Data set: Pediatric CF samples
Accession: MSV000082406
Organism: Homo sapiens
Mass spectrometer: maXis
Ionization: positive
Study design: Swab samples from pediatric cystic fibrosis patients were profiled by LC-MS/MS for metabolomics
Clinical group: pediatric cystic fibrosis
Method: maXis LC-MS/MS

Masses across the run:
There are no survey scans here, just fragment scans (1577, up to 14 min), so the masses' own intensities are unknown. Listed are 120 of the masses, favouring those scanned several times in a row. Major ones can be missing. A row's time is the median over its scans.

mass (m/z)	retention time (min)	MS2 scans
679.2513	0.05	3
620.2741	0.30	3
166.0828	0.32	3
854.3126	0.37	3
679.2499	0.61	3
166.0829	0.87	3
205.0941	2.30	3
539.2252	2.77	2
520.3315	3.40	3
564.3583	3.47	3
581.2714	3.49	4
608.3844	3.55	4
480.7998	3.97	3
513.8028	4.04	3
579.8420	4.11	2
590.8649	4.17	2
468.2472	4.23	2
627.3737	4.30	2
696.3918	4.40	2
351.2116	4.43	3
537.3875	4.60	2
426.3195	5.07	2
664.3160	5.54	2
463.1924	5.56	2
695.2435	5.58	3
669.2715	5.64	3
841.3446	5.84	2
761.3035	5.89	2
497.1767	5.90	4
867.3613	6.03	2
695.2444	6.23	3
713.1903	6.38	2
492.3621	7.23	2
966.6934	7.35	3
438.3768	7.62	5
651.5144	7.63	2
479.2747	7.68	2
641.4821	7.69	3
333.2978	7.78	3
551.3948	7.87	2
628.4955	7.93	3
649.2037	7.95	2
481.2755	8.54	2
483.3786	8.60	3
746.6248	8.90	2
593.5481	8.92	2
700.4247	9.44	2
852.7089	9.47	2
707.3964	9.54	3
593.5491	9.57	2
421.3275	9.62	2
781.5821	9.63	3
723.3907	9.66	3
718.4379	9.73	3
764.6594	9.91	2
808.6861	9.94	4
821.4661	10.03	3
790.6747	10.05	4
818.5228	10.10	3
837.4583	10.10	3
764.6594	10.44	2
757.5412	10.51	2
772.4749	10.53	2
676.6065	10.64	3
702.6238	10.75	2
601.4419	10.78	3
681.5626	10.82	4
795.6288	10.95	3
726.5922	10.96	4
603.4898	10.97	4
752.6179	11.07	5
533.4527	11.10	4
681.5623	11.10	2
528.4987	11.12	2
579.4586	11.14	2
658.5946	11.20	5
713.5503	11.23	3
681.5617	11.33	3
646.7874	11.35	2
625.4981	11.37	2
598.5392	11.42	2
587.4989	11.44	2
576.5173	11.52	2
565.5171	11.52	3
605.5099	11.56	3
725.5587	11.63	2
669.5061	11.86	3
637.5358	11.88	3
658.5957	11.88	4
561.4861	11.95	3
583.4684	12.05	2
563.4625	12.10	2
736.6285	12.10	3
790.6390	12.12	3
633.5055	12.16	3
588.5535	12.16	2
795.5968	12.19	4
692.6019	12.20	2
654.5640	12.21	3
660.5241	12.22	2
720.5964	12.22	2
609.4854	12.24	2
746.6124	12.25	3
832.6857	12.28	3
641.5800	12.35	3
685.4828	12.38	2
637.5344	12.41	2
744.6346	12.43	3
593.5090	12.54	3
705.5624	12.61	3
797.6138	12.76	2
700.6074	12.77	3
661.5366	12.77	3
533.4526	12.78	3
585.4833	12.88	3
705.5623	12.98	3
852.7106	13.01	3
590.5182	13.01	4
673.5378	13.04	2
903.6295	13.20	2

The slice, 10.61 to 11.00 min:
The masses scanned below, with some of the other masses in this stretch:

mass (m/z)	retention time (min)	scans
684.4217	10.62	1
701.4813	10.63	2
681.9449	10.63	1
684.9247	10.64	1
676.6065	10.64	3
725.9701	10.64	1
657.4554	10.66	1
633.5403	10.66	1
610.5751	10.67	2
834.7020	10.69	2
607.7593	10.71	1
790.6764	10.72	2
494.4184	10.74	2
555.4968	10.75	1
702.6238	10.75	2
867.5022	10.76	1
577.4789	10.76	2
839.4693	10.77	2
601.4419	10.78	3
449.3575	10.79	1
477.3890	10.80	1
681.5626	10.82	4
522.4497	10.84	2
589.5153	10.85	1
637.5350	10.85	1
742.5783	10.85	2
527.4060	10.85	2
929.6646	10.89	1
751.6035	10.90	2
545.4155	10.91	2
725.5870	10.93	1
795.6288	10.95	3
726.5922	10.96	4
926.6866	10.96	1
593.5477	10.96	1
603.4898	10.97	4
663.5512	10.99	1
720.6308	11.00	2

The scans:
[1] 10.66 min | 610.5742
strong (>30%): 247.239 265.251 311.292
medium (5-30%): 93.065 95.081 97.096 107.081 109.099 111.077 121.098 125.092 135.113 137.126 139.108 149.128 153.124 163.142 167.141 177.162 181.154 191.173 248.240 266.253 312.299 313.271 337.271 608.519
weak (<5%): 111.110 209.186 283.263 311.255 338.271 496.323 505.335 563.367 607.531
The ion is C38H76NO4+. Some main peaks are unassigned, so the spectrum may be mixed.

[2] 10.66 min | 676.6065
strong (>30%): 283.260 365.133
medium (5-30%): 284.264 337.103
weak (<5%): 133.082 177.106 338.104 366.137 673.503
Best ion formula, uncertain: C39H82NO7+. Some main peaks are unassigned, so the spectrum may be mixed.

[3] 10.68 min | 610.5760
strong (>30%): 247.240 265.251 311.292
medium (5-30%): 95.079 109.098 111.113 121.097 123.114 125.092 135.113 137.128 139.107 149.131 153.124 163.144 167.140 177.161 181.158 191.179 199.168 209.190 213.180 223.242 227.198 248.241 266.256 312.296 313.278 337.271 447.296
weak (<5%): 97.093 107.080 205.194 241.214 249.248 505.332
Tentatively 8-[(Z)-octadec-9-enoyl]oxyicosanoic acid, CCCCCCCCC=CCCCCCCCC(=O)OC(CCCCCCCCCCCC)CCCCCCC(=O)O or a related isomer (C38H72O4, [M+NH4]+). Likely class: Fatty Acyls.
Peaks:
149.131 = C11H17+
181.158 = C12H21O+
191.179 = C14H23+
199.168 = C12H23O2+
205.194 = C15H25+
209.190 = C14H25O+
223.242 = C16H31+
247.240 = C18H31+
265.251 = C18H33O+
311.292 = C20H39O2+

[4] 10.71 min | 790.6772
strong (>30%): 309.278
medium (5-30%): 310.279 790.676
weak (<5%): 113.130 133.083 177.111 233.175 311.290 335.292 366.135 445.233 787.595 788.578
Best ion formula, uncertain: C45H92NO9+.
Ranked candidates for C45H88O9 [M+NH4]+:
0.13 CCCCCCCCC=CCCCCCCCC(=O)OCCOCCOCCOCCOCCOCCOCCOCCCCCCCCCCCCC (in silico)
0.87 not listed
Peaks:
309.278 = C20H37O2+
790.676 = C45H92NO9+ precursor

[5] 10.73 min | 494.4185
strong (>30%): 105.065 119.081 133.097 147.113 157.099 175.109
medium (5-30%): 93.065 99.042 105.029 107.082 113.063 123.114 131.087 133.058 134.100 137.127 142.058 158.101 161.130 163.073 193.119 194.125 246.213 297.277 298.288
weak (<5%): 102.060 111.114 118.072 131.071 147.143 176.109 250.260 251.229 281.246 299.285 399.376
Best ion formula, uncertain: C30H56NO4+. This scan alone may not settle the call. Some main peaks are unassigned, so the spectrum may be mixed.

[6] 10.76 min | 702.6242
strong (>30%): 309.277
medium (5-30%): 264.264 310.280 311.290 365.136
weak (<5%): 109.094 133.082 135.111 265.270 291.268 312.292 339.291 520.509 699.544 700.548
Best ion formula, uncertain: C41H84NO7+.
Peaks:
309.277 = C20H37O2+

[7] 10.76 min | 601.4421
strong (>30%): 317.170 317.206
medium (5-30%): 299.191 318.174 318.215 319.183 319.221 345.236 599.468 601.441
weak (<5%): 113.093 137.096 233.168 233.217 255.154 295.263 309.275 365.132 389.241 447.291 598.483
Best ion formula, uncertain: C37H61O6+. This scan alone may not settle the call. Some main peaks are unassigned, so the spectrum may be mixed.

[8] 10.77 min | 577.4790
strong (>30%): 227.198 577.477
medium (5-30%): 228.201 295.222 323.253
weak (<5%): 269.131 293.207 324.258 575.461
Best ion formula, uncertain: C34H66NaO5+. This scan alone may not settle the call. Some main peaks are unassigned, so the spectrum may be mixed.

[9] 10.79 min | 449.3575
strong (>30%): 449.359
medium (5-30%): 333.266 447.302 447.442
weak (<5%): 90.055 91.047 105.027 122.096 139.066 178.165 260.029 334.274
By mass alone: 122.096 C8H12N+, 90.055 C3H8NO2+.

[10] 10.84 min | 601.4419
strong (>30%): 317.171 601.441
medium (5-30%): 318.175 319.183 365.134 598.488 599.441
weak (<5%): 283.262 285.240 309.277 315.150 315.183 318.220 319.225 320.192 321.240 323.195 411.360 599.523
Best ion formula, uncertain: C37H61O6+. This scan alone may not settle the call. Some main peaks are unassigned, so the spectrum may be mixed.

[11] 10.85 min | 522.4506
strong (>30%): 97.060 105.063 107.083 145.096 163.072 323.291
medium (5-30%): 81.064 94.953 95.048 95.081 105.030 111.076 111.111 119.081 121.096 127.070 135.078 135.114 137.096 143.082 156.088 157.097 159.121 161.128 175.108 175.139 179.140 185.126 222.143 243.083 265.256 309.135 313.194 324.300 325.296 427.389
By mass alone: 157.097 C7H13N2O2+, 137.096 C9H13O+, 121.096 C4H13N2O2+, 119.081 C4H11N2O2+.

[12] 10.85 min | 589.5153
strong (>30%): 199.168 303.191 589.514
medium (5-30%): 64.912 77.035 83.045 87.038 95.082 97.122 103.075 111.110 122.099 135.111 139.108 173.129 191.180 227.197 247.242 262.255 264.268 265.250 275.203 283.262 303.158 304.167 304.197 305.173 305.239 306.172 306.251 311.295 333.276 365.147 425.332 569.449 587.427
By mass alone: 103.075 C5H11O2+.

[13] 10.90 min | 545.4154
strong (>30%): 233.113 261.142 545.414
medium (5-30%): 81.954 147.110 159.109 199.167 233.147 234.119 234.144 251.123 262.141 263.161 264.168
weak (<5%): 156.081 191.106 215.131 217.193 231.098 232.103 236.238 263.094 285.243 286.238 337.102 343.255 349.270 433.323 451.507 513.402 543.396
Likely formula C32H58O5 ([M+Na]+, ion C32H58NaO5+). This scan alone may not settle the call.
Peaks:
191.106 = C12H15O2+
231.098 = C12H16NaO3+
233.113 = C12H18NaO3+
263.161 = C14H24NaO3+
285.243 = C17H33O3+
349.270 = C20H38NaO3+ loss of C12H20O2
545.414 = C32H58NaO5+ precursor

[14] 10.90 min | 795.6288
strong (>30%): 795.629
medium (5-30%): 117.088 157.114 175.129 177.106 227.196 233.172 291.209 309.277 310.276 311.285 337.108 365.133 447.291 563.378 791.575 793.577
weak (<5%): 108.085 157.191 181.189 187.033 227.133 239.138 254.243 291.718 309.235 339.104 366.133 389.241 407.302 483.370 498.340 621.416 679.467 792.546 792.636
Best ion formula, uncertain: C45H88NaO9+. Another ion of the same compound would help confirm this.

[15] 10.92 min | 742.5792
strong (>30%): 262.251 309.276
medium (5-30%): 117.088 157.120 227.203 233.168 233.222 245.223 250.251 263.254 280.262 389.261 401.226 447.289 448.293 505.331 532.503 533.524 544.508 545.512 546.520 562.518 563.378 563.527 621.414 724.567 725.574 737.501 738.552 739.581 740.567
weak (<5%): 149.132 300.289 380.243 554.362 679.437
The ion is C42H80NO9+.

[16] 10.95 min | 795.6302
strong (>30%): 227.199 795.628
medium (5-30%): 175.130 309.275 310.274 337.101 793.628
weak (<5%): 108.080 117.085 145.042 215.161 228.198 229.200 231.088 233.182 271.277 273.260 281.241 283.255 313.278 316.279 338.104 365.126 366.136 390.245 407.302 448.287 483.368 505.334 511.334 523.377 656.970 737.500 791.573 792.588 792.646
Likely formula C45H88O9 ([M+Na]+, ion C45H88NaO9+). Another ion of the same compound would help confirm this.
Peaks:
227.199 = C14H27O2+
309.275 = C18H38NaO2+
483.368 = C28H51O6+
795.628 = C45H88NaO9+ precursor

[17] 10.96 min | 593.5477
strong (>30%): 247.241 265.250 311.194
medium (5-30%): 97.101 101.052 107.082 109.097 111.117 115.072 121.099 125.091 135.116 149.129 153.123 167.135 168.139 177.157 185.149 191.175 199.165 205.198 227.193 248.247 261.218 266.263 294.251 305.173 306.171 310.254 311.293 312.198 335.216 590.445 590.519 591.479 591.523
Best ion formula, uncertain: C38H73O4+.

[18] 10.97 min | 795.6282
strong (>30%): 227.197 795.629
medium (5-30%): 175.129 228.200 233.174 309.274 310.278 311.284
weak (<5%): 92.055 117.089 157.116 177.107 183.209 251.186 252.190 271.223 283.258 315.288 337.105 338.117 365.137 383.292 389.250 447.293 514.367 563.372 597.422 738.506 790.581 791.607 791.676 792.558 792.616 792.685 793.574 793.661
Best ion formula, uncertain: C45H88NaO9+. Another ion of the same compound would help confirm this.

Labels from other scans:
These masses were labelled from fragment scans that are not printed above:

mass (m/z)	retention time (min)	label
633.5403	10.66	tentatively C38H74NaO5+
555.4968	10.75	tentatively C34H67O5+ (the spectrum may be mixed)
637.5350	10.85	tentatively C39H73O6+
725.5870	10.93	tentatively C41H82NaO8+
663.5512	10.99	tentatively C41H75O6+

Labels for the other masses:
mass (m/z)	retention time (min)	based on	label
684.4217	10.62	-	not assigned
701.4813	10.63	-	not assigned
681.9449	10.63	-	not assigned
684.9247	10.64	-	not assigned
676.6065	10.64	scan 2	tentatively C39H82NO7+ (the spectrum may be mixed)
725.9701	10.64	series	likely an ethoxylated polymer, in a series with steps of C2H4O
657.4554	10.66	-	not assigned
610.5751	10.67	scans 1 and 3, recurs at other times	tentatively 8-[(Z)-octadec-9-enoyl]oxyicosanoic acid or an isomer, C38H72O4 [M+NH4]+ (perhaps background, or a peak's tail)
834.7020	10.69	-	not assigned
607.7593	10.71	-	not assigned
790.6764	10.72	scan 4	tentatively C45H92NO9+
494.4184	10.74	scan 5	tentatively C30H56NO4+ (the spectrum may be mixed)
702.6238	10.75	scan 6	tentatively C41H84NO7+
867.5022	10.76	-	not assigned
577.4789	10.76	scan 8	tentatively C34H66NaO5+ (the spectrum may be mixed)
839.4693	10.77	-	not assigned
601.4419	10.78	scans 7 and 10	tentatively C37H61O6+ (the spectrum may be mixed)
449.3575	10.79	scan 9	not assigned
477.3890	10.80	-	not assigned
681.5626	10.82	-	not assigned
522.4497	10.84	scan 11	not assigned
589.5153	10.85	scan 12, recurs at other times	not assigned (perhaps background, or a peak's tail)
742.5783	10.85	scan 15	probably C42H80NO9+
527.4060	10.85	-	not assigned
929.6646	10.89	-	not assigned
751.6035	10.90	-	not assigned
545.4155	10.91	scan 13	probably C32H58O5 [M+Na]+
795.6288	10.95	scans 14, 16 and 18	probably C45H88O9 [M+Na]+
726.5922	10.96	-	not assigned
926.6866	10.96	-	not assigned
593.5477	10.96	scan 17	tentatively C38H73O4+
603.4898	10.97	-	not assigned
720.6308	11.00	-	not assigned